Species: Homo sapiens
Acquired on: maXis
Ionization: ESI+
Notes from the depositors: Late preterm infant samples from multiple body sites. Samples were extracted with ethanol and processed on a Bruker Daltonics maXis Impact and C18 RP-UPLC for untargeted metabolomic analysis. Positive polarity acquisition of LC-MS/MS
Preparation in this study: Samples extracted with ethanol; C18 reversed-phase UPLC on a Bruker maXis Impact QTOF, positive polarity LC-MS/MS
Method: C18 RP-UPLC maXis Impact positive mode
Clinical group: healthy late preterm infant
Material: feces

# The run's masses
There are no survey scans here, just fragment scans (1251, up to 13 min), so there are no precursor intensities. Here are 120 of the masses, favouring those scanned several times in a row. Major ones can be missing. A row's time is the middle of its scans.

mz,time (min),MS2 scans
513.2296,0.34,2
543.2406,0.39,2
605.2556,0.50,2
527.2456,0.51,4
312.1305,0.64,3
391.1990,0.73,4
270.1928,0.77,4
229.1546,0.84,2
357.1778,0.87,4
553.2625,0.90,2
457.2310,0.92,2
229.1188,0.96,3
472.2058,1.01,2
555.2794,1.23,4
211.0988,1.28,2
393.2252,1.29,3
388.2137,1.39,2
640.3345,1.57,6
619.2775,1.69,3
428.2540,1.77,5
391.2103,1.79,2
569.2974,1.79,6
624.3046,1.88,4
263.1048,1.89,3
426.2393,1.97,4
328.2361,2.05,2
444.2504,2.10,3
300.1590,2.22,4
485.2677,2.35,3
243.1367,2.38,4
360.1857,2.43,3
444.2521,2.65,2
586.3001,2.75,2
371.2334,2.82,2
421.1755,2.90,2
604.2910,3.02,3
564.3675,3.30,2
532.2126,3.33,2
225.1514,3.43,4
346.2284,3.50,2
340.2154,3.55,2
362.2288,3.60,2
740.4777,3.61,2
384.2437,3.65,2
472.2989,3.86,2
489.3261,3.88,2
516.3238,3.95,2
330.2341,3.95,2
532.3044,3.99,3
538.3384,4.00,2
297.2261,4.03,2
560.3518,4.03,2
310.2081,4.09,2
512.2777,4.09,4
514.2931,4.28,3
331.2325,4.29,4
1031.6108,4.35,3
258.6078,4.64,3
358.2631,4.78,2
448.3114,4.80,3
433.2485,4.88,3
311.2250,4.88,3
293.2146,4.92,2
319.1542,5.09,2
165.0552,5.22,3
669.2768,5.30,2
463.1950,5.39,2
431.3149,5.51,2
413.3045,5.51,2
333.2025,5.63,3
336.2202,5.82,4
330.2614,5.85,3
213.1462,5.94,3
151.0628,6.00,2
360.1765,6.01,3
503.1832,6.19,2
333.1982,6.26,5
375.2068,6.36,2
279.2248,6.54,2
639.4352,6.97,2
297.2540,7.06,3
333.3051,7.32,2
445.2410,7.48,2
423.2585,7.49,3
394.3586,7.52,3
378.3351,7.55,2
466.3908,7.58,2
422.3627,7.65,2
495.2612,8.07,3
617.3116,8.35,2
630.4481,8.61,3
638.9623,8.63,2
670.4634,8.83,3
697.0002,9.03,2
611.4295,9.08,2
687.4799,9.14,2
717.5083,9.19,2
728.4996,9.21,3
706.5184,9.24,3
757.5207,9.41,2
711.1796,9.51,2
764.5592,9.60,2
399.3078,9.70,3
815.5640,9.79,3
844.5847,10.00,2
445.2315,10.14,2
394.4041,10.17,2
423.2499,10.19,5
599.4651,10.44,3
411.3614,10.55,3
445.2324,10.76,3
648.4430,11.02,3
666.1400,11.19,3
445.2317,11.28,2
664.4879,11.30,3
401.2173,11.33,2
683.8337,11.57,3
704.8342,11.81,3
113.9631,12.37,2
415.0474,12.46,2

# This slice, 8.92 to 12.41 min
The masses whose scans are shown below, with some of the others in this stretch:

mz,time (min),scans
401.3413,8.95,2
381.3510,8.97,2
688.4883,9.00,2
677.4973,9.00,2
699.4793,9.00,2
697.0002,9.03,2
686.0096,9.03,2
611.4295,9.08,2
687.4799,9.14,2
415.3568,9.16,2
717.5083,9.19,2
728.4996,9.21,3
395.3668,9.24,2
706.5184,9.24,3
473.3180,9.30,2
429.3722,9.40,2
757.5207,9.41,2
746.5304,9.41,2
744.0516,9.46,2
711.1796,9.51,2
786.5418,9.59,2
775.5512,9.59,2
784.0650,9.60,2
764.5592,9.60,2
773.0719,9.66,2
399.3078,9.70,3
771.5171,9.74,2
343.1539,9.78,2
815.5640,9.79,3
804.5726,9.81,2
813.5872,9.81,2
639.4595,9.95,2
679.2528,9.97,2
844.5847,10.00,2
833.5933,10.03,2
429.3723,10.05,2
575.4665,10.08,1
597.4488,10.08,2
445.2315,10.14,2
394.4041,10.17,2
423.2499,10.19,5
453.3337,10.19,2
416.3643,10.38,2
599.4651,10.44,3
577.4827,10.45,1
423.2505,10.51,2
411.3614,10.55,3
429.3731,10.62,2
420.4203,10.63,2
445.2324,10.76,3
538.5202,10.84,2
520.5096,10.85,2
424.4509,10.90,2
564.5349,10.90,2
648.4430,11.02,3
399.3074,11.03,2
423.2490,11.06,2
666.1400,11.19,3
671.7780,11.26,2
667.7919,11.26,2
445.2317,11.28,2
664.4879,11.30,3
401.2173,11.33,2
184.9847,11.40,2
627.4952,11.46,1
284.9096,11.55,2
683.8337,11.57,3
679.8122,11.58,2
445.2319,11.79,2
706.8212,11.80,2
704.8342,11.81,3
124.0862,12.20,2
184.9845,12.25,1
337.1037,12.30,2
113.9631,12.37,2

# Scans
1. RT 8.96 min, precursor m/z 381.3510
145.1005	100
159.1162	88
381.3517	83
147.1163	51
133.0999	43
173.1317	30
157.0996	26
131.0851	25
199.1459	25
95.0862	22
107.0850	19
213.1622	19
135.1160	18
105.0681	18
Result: The ion is C28H45+. Estimated probability 0.97. Class: Steroids and steroid derivatives.
Annotated peaks: m/z 381.3517 C28H45+ (precursor); m/z 213.1622 C16H21+; m/z 199.1459 C15H19+; m/z 173.1317 C13H17+; m/z 159.1162 C12H15+; m/z 157.0996 C12H13+; m/z 147.1163 C11H15+; m/z 145.1005 C11H13+; m/z 135.1160 C10H15+; m/z 133.0999 C10H13+; m/z 131.0851 C10H11+; m/z 107.0850 C8H11+; m/z 105.0681 C8H9+; m/z 95.0862 C7H11+

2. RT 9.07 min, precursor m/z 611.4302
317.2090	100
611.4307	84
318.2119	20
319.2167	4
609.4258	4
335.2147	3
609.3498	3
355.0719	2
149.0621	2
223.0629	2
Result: Best ion formula, uncertain: C36H60NaO6+. Estimated probability 0.72.

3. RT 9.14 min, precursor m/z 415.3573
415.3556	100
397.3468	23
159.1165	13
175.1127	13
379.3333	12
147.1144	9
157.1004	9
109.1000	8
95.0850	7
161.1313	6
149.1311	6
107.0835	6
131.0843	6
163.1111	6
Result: Likely formula C28H46O2 ([M+H]+, ion C28H47O2+). Estimated probability 0.82. Class: Steroids and steroid derivatives.
Chance of each structure for C28H46O2 [M+H]+: CC(C)C(C)CCC(C)C1CCC2C3C(C=O)=C4CC(O)CCC4(C)C3CCC12C: 0.17; 7-Ketocampesterol, CC(C)C(C)CCC(C)C1CCC2C3C(=O)C=C4CC(O)CCC4(C)C3CCC12C: 0.12; CCC(CCCC1CCC2C3C(=O)C=C4CC(O)CCC4(C)C3CCC12C)C(C)C: 0.03; something else: 0.68
Annotated peaks: m/z 415.3556 C28H47O2+ (precursor); m/z 397.3468 C28H45O+ (loss of H2O); m/z 379.3333 C28H43+ (loss of 2 H2O); m/z 175.1127 C12H15O+; m/z 163.1111 C11H15O+; m/z 161.1313 C12H17+; m/z 159.1165 C12H15+; m/z 157.1004 C12H13+; m/z 149.1311 C11H17+; m/z 131.0843 C10H11+; m/z 109.1000 C8H13+; m/z 95.0850 C7H11+

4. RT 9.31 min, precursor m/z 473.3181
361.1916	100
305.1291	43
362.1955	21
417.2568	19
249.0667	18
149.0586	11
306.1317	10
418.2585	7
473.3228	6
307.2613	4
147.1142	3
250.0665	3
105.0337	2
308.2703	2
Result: Likely formula C29H45O3P ([M+H]+, ion C29H46O3P+). Estimated probability 0.94. Class: Benzene and substituted derivatives.
Chance of each structure for C29H45O3P [M+H]+: CC(C)(C)c1ccc(OP(C)(=O)Oc2ccc(C(C)(C)C)cc2C(C)(C)C)c(C(C)(C)C)c1: 0.25; bis(2,4-ditert-butylphenyl) methyl phosphite, COP(Oc1ccc(C(C)(C)C)cc1C(C)(C)C)Oc1ccc(C(C)(C)C)cc1C(C)(C)C: 0.14; Cc1cc(C(C)(C)C)c(OP(O)Oc2ccc(C(C)(C)C)cc2C(C)(C)C)c(C(C)(C)C)c1: 0.11; something else: 0.50
Annotated peaks: m/z 473.3228 C29H46O3P+ (precursor); m/z 417.2568 C25H38O3P+ (loss of C4H8); m/z 361.1916 C21H30O3P+; m/z 305.1291 C17H22O3P+; m/z 249.0667 C13H14O3P+

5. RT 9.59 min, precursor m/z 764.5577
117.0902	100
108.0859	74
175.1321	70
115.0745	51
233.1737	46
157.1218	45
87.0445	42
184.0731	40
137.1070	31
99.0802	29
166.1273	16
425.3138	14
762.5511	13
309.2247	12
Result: Tentatively the lipid PC O-36:6 (C44H78NO7P, [M+H]+). A better scan would help confirm this. Estimated probability 0.60.
Annotated peaks: m/z 233.1737 C12H25O4+; m/z 184.0731 C5H15NO4P+; m/z 175.1321 C9H19O3+; m/z 157.1218 C9H17O2+; m/z 117.0902 C6H13O2+; m/z 115.0745 C6H11O2+; m/z 99.0802 C6H11O+; m/z 87.0445 C4H7O2+

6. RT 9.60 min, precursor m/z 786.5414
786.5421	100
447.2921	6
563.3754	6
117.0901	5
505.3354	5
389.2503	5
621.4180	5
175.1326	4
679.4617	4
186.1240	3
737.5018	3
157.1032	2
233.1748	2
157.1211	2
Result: Elutes with scan 5, and the two masses fit one molecule, C44H78NO7P, as [M+H]+ there and [M+Na]+ here. Probably PC O-36:6, C44H78NO7P, as [M+Na]+. Another ion of the same compound would help confirm this. Estimated probability 0.76.
Annotated peaks: m/z 786.5421 C44H78NNaO7P+ (precursor); m/z 233.1748 C12H25O4+; m/z 186.1240 C11H17NNa+; m/z 175.1326 C9H19O3+; m/z 157.1211 C9H17O2+; m/z 117.0901 C6H13O2+

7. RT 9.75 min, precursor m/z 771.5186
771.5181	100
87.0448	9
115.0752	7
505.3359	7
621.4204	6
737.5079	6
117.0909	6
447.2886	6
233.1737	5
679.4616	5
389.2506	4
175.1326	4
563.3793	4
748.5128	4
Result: By mass alone: 87.0448 C4H7O2+.

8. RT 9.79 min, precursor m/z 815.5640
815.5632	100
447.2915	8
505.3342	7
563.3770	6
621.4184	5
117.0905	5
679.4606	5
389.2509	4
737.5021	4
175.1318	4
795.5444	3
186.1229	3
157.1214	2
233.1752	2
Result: Best ion formula, uncertain: C46H81NaO8P+. Another ion of the same compound would help confirm this. Estimated probability 0.85.
Annotated peaks: m/z 815.5632 C46H81NaO8P+ (precursor); m/z 233.1752 C12H25O4+; m/z 175.1318 C9H19O3+; m/z 157.1214 C9H17O2+; m/z 117.0905 C6H13O2+

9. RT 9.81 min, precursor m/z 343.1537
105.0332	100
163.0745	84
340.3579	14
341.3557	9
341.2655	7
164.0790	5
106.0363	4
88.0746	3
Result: Tentatively Di(propylene glycol) dibenzoate, CC(COCC(C)OC(=O)c1ccccc1)OC(=O)c1ccccc1 (C20H22O5, [M+H]+). Estimated probability 0.60. Class: Benzene and substituted derivatives.
Chance of each structure for C20H22O5 [M+H]+: Di(propylene glycol) dibenzoate, CC(COCC(C)OC(=O)c1ccccc1)OC(=O)c1ccccc1: 0.60; 2-(2-benzoyloxypropoxy)propyl benzoate, CC(COC(=O)c1ccccc1)OCC(C)OC(=O)c1ccccc1: 0.11; 3-(3-benzoyloxypropoxy)propyl benzoate, O=C(OCCCOCCCOC(=O)c1ccccc1)c1ccccc1: 0.10; 2-(1-benzoyloxypropan-2-yloxy)propyl benzoate, CC(COC(=O)c1ccccc1)OC(C)COC(=O)c1ccccc1: 0.09; something else: 0.10
Annotated peaks: m/z 163.0745 C10H11O2+; m/z 105.0332 C7H5O+

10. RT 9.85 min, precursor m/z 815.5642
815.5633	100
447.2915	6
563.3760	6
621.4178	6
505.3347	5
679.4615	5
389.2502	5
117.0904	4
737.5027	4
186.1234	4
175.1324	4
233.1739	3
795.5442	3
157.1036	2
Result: Best ion formula, uncertain: C46H81NaO8P+. Another ion of the same compound would help confirm this. Estimated probability 0.87.
Annotated peaks: m/z 815.5633 C46H81NaO8P+ (precursor); m/z 737.5027 C40H75NaO8P+ (loss of C6H6); m/z 233.1739 C12H25O4+; m/z 175.1324 C9H19O3+; m/z 117.0904 C6H13O2+

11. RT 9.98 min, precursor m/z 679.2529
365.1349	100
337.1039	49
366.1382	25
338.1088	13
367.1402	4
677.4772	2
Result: Formula candidates: C40H39O10+, score 0.12.

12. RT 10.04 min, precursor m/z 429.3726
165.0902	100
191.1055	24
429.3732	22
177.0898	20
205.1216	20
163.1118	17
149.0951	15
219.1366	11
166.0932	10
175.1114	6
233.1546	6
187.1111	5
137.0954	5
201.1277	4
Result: The ion is C29H49O2+. Estimated probability 0.99. Class: Prenol lipids.
Chance of each structure: Cc1c(C)c2c(c(C)c1O)C=CC(C)(CCCC(C)CCCC(C)CCCC(C)C)O2 as [M+H]+: 0.12; Tocopherylquinone, CC1=C(C)C(=O)C(CCC(C)(O)CCCC(C)CCCC(C)CCCC(C)C)=C(C)C1=O as [M+H-H2O]+: 0.09; Cc1c(C)c2c(c(C)c1O)CCC(C)(CCCC(C)CCCC(C)CCCC(C)(C)O)O2 as [M+H-H2O]+: 0.04; 13-hydroxy-alpha-tocopherol, Cc1c(C)c2c(c(C)c1O)CCC(C)(CCCC(C)CCCC(C)CCCC(C)CO)O2 as [M+H-H2O]+: 0.03; something else: 0.72
Annotated peaks: m/z 429.3732 C29H49O2+ (precursor); m/z 233.1546 C15H21O2+; m/z 219.1366 C14H19O2+; m/z 205.1216 C13H17O2+; m/z 191.1055 C12H15O2+; m/z 187.1111 C13H15O+; m/z 177.0898 C11H13O2+; m/z 175.1114 C12H15O+; m/z 165.0902 C10H13O2+; m/z 163.1118 C11H15O+; m/z 149.0951 C10H13O+; m/z 137.0954 C9H13O+

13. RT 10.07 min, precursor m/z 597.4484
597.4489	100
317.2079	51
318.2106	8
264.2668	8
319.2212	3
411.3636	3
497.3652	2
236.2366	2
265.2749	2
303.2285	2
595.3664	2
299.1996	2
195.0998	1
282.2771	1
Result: Formula candidates: C33H61N2O7+, score 0.13.

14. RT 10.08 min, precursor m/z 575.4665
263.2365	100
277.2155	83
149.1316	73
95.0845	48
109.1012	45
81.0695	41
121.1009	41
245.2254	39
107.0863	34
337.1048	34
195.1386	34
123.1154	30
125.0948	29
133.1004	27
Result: Best ion formula, uncertain: C36H63O5+. Estimated probability 0.70.
Annotated peaks: m/z 277.2155 C18H29O2+; m/z 263.2365 C18H31O+; m/z 245.2254 C18H29+; m/z 195.1386 C12H19O2+; m/z 149.1316 C11H17+; m/z 133.1004 C10H13+; m/z 125.0948 C8H13O+; m/z 123.1154 C9H15+; m/z 121.1009 C9H13+; m/z 109.1012 C8H13+; m/z 107.0863 C8H11+; m/z 95.0845 C7H11+; m/z 81.0695 C6H9+

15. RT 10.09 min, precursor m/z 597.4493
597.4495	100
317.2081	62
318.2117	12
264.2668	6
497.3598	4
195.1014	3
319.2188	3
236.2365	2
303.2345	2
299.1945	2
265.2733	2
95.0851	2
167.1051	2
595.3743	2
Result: Formula candidates: C33H61N2O7+, score 0.10.

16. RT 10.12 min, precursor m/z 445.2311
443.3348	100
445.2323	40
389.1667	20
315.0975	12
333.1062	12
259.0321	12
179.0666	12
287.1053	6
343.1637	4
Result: Best ion formula, uncertain: C20H39NaO7P+.

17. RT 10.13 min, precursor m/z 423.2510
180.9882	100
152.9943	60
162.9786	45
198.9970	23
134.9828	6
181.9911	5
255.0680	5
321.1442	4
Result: Likely formula C20H39O7P ([M+H]+, ion C20H40O7P+). A better scan would help confirm this. Estimated probability 0.86.
Chance of each structure for C20H39O7P [M+H]+: dibutyl 2-dibutoxyphosphorylbutanedioate, CCCCOC(=O)CC(C(=O)OCCCC)P(=O)(OCCCC)OCCCC: 0.30; (1,4-dioctoxy-1,4-dioxobutan-2-yl)phosphonic acid, CCCCCCCCOC(=O)CC(C(=O)OCCCCCCCC)P(=O)(O)O: 0.11; something else: 0.59
Annotated peaks: m/z 321.1442 C14H26O6P+; m/z 180.9882 C4H6O6P+; m/z 162.9786 C4H4O5P+; m/z 152.9943 C3H6O5P+; m/z 134.9828 C3H4O4P+

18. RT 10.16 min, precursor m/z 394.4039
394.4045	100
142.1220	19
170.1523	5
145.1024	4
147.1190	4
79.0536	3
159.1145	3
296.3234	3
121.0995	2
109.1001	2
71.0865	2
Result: Likely formula C26H51NO ([M+H]+, ion C26H52NO+). A better scan would help confirm this. Estimated probability 0.74.
Annotated peaks: m/z 394.4045 C26H52NO+ (precursor); m/z 170.1523 C10H20NO+; m/z 142.1220 C8H16NO+; m/z 121.0995 C9H13+; m/z 109.1001 C8H13+; m/z 79.0536 C6H7+; m/z 71.0865 C5H11+

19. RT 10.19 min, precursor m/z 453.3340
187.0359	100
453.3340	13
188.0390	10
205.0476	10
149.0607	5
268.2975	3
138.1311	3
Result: Best ion formula, uncertain: C28H46NaO3+. Estimated probability 0.58.
Chance of each structure for C28H46O3 [M+Na]+: Cc1c(O)cc2c(c1C=O)OC(C)(CCCC(C)CCCC(C)CCCC(C)C)CC2: 0.11; Cc1cc(O)c(C=O)c2c1OC(C)(CCCC(C)CCCC(C)CCCC(C)C)CC2: 0.10; CC(=O)c1c(O)ccc2c1OC(C)(CCCC(C)CCCC(C)CCCC(C)C)CC2: 0.06; CC(=O)c1cc2c(cc1O)OC(C)(CCCC(C)CCCC(C)CCCC(C)C)CC2: 0.04; something else: 0.69
Annotated peaks: m/z 453.3340 C28H46NaO3+ (precursor); m/z 187.0359 C9H8NaO3+; m/z 149.0607 C9H9O2+

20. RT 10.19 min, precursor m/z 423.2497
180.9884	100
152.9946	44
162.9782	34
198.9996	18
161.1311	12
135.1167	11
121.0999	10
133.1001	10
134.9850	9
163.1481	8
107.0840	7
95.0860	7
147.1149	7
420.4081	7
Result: [M+H]+ of C20H39O7P; a weak lead is dibutyl 2-dibutoxyphosphorylbutanedioate, CCCCOC(=O)CC(C(=O)OCCCC)P(=O)(OCCCC)OCCCC or something close to it. Estimated probability 0.51.
Chance of each structure for C20H39O7P [M+H]+: dibutyl 2-dibutoxyphosphorylbutanedioate, CCCCOC(=O)CC(C(=O)OCCCC)P(=O)(OCCCC)OCCCC: 0.36; (1,4-dioctoxy-1,4-dioxobutan-2-yl)phosphonic acid, CCCCCCCCOC(=O)CC(C(=O)OCCCCCCCC)P(=O)(O)O: 0.13; something else: 0.51
Annotated peaks: m/z 198.9996 C4H8O7P+; m/z 180.9884 C4H6O6P+; m/z 163.1481 C12H19+; m/z 162.9782 C4H4O5P+; m/z 161.1311 C12H17+; m/z 152.9946 C3H6O5P+; m/z 135.1167 C10H15+; m/z 134.9850 C3H4O4P+; m/z 133.1001 C10H13+; m/z 121.0999 C9H13+; m/z 107.0840 C8H11+; m/z 95.0860 C7H11+

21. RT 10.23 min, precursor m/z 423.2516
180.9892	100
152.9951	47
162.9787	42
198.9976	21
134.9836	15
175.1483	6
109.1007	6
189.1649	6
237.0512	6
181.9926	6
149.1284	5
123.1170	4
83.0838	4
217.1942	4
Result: Likely formula C20H39O7P ([M+H]+, ion C20H40O7P+). A better scan would help confirm this. Estimated probability 0.86.
Chance of each structure for C20H39O7P [M+H]+: dibutyl 2-dibutoxyphosphorylbutanedioate, CCCCOC(=O)CC(C(=O)OCCCC)P(=O)(OCCCC)OCCCC: 0.30; (1,4-dioctoxy-1,4-dioxobutan-2-yl)phosphonic acid, CCCCCCCCOC(=O)CC(C(=O)OCCCCCCCC)P(=O)(O)O: 0.11; something else: 0.59
Annotated peaks: m/z 237.0512 C8H14O6P+; m/z 189.1649 C14H21+; m/z 180.9892 C4H6O6P+; m/z 175.1483 C13H19+; m/z 162.9787 C4H4O5P+; m/z 152.9951 C3H6O5P+; m/z 134.9836 C3H4O4P+; m/z 123.1170 C9H15+; m/z 109.1007 C8H13+

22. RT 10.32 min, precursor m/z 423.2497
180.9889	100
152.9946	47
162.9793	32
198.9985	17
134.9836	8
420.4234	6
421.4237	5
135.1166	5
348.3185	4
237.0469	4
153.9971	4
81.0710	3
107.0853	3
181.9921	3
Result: Tentatively dibutyl 2-dibutoxyphosphorylbutanedioate, CCCCOC(=O)CC(C(=O)OCCCC)P(=O)(OCCCC)OCCCC (C20H39O7P, [M+H]+). Estimated probability 0.62. Class: Organic phosphonic acids and derivatives.
Chance of each structure for C20H39O7P [M+H]+: dibutyl 2-dibutoxyphosphorylbutanedioate, CCCCOC(=O)CC(C(=O)OCCCC)P(=O)(OCCCC)OCCCC: 0.62; something else: 0.38
Annotated peaks: m/z 198.9985 C4H8O7P+; m/z 180.9889 C4H6O6P+; m/z 162.9793 C4H4O5P+; m/z 152.9946 C3H6O5P+; m/z 135.1166 C10H15+; m/z 134.9836 C3H4O4P+

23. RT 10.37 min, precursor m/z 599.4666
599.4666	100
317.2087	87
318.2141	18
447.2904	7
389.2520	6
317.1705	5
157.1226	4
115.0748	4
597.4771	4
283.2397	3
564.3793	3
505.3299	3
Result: Best ion formula, uncertain: C36H64NaO5+. A better scan would help confirm this. Estimated probability 0.72.
Annotated peaks: m/z 599.4666 C36H64NaO5+ (precursor); m/z 317.1705 C17H26NaO4+; m/z 157.1226 C9H17O2+; m/z 115.0748 C6H11O2+

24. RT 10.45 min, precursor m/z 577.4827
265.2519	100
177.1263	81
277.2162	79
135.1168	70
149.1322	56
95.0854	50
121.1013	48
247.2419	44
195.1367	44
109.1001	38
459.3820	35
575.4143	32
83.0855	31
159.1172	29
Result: Best ion formula, uncertain: C36H65O5+. Estimated probability 0.53.
Annotated peaks: m/z 459.3820 C30H51O3+; m/z 277.2162 C18H29O2+; m/z 265.2519 C18H33O+; m/z 247.2419 C18H31+; m/z 195.1367 C12H19O2+; m/z 177.1263 C12H17O+; m/z 159.1172 C12H15+; m/z 149.1322 C11H17+; m/z 135.1168 C10H15+; m/z 121.1013 C9H13+; m/z 109.1001 C8H13+; m/z 95.0854 C7H11+; m/z 83.0855 C6H11+

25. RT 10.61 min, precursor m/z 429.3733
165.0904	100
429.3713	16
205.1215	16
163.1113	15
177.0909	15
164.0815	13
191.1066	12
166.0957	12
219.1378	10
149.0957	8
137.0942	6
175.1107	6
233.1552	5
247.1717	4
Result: The ion is C29H49O2+. Estimated probability 0.98. Class: Prenol lipids.
Chance of each structure for C29H48O2 [M+H]+: Cc1c(C)c2c(c(C)c1O)CCC(C)(C=CCC(C)CCCC(C)CCCC(C)C)O2: 0.26; something else: 0.74
Annotated peaks: m/z 429.3713 C29H49O2+ (precursor); m/z 233.1552 C15H21O2+; m/z 219.1378 C14H19O2+; m/z 205.1215 C13H17O2+; m/z 191.1066 C12H15O2+; m/z 177.0909 C11H13O2+; m/z 175.1107 C12H15O+; m/z 165.0904 C10H13O2+; m/z 163.1113 C11H15O+; m/z 149.0957 C10H13O+; m/z 137.0942 C9H13O+

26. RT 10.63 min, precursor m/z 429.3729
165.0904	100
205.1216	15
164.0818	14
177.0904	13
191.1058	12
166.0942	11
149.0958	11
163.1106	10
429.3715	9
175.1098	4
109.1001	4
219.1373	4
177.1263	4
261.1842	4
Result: Likely formula C29H48O2 ([M+H]+, ion C29H49O2+). Estimated probability 0.74. Class: Prenol lipids.
Annotated peaks: m/z 429.3715 C29H49O2+ (precursor); m/z 219.1373 C14H19O2+; m/z 205.1216 C13H17O2+; m/z 191.1058 C12H15O2+; m/z 177.1263 C12H17O+; m/z 177.0904 C11H13O2+; m/z 175.1098 C12H15O+; m/z 165.0904 C10H13O2+; m/z 163.1106 C11H15O+; m/z 149.0958 C10H13O+; m/z 109.1001 C8H13+

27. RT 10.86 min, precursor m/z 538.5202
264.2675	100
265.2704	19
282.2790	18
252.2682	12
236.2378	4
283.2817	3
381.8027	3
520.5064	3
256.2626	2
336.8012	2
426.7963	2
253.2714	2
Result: Fragments are those of a ceramide. Mass fits Cer 18:1;O2/16:0, C34H67NO3, as [M+H]+.
Annotated peaks: m/z 282.2790 C18H36NO+; m/z 264.2675 C18H34N+; m/z 252.2682 C17H34N+

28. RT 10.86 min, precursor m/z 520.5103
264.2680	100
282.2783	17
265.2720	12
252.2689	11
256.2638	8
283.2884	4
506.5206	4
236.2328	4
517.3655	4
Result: Comes out with scan 27, and the two masses fit one molecule, C34H67NO3, as [M+H]+ there and [M+H-H2O]+ here. Fragments are those of a ceramide. Mass fits Cer 18:1;O2/16:0, C34H67NO3, as [M+H-H2O]+.
Annotated peaks: m/z 282.2783 C18H36NO+; m/z 264.2680 C18H34N+; m/z 256.2638 C16H34NO+; m/z 252.2689 C17H34N+

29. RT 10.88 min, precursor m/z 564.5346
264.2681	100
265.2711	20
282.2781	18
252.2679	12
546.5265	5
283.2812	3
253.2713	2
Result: Fragments are those of a ceramide. Mass fits Cer 18:1;O2/18:1, C36H69NO3, as [M+H]+.
Annotated peaks: m/z 546.5265 C36H68NO2+ (loss of H2O); m/z 282.2781 C18H36NO+; m/z 264.2681 C18H34N+; m/z 252.2679 C17H34N+

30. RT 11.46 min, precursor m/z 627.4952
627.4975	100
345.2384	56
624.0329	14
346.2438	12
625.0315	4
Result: Likely formula C38H68O5 ([M+Na]+, ion C38H68NaO5+). Estimated probability 0.76.

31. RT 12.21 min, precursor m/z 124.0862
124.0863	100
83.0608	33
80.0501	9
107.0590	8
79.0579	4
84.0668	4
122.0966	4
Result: The ion is C6H10N3+. Estimated probability 1.00. Class: Diazines.
Annotated peaks: m/z 124.0863 C6H10N3+ (precursor); m/z 107.0590 C6H7N2+ (loss of NH3); m/z 83.0608 C4H7N2+ (loss of C2H3N); m/z 80.0501 C5H6N+ (loss of CH4N2)

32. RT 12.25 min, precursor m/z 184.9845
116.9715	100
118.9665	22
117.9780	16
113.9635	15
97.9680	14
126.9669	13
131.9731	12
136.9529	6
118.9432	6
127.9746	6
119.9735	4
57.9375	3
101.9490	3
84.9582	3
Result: Reads as inorganic or metal-containing ion. Estimated probability 0.80.

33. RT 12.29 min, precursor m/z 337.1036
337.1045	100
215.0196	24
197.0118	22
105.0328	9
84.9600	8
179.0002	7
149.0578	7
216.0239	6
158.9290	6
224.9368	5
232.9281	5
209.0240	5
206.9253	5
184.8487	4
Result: Best ion formula, uncertain: C18H18NaO5+. A better scan would help confirm this.

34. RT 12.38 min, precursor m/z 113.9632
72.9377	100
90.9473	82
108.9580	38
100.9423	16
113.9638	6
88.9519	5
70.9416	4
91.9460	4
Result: Reads as inorganic or metal-containing ion. Estimated probability 0.80.

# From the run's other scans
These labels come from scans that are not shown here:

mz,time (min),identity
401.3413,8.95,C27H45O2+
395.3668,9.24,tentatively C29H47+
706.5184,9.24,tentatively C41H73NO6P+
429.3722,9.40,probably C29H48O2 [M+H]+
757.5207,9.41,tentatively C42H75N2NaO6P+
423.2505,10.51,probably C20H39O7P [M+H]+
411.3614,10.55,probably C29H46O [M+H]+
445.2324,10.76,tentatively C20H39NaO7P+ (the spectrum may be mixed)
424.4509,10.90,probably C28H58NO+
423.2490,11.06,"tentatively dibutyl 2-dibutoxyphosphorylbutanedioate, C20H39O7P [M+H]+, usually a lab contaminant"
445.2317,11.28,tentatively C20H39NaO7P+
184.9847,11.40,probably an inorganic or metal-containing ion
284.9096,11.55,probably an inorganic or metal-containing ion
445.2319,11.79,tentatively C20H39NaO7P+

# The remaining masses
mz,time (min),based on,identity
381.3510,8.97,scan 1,C28H45+
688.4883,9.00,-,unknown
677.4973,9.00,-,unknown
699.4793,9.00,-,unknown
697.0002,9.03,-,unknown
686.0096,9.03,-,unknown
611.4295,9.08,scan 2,tentatively C36H60NaO6+
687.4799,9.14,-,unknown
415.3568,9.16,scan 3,probably C28H46O2 [M+H]+
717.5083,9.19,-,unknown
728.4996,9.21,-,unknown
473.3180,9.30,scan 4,probably C29H45O3P [M+H]+
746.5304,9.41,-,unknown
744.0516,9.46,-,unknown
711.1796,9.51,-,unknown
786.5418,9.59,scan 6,"likely PC O-36:6, C44H78NO7P [M+Na]+"
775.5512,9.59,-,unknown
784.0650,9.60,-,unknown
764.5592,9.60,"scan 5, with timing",probably [M+H]+ of the molecule that gives 786.5418 (likely PC O-36:6)
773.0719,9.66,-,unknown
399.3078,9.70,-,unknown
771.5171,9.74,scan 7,unknown
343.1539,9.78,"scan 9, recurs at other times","tentatively Di(propylene glycol) dibenzoate, C20H22O5 [M+H]+, usually a lab contaminant (perhaps background, or a peak's tail)"
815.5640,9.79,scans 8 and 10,tentatively C46H81NaO8P+
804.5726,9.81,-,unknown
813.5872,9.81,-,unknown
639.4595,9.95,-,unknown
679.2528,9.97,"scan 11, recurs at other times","unknown (perhaps background, or a peak's tail)"
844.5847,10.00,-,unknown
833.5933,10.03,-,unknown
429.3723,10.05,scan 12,C29H49O2+
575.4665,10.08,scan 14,tentatively C36H63O5+
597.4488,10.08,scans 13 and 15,unknown
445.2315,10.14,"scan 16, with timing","probably [M+Na]+ of the molecule that gives 423.2499 (tentatively dibutyl 2-dibutoxyphosphorylbutanedioate or an isomer), usually a lab contaminant"
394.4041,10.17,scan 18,probably C26H51NO [M+H]+
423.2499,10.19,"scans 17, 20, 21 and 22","tentatively dibutyl 2-dibutoxyphosphorylbutanedioate or an isomer, C20H39O7P [M+H]+, usually a lab contaminant"
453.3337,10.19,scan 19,tentatively C28H46NaO3+
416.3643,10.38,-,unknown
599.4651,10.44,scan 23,tentatively C36H64NaO5+
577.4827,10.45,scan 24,tentatively C36H65O5+
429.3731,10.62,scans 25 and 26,probably C29H48O2 [M+H]+
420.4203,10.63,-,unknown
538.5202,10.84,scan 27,"Cer 18:1;O2/16:0, C34H67NO3 [M+H]+"
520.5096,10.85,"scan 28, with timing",probably [M+H-H2O]+ of the molecule that gives 538.5202 (Cer 18:1;O2/16:0)
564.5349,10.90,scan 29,"Cer 18:1;O2/18:1, C36H69NO3 [M+H]+"
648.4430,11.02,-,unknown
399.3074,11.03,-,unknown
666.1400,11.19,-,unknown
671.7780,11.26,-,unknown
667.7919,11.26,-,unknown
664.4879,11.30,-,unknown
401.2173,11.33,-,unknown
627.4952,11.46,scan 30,probably C38H68O5 [M+Na]+
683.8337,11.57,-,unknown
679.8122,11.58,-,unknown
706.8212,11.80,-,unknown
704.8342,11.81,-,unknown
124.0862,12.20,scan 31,C6H10N3+
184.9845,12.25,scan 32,probably an inorganic or metal-containing ion
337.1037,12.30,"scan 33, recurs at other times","tentatively C18H18NaO5+ (perhaps background, or a peak's tail)"
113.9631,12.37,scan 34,probably an inorganic or metal-containing ion

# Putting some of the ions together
- At 9.59 min, 2 masses probably come from one molecule, likely PC O-36:6 (C44H78NO7P): 786.5418 [M+Na]+ and 764.5592 [M+H]+.
- At 10.19 min, 2 masses probably come from one molecule, tentatively dibutyl 2-dibutoxyphosphorylbutanedioate or an isomer (C20H39O7P), usually a lab contaminant: 423.2499 [M+H]+ and 445.2315 [M+Na]+.
- At 10.84 min, 2 masses probably come from one molecule, Cer 18:1;O2/16:0 (C34H67NO3): 538.5202 [M+H]+ and 520.5096 [M+H-H2O]+.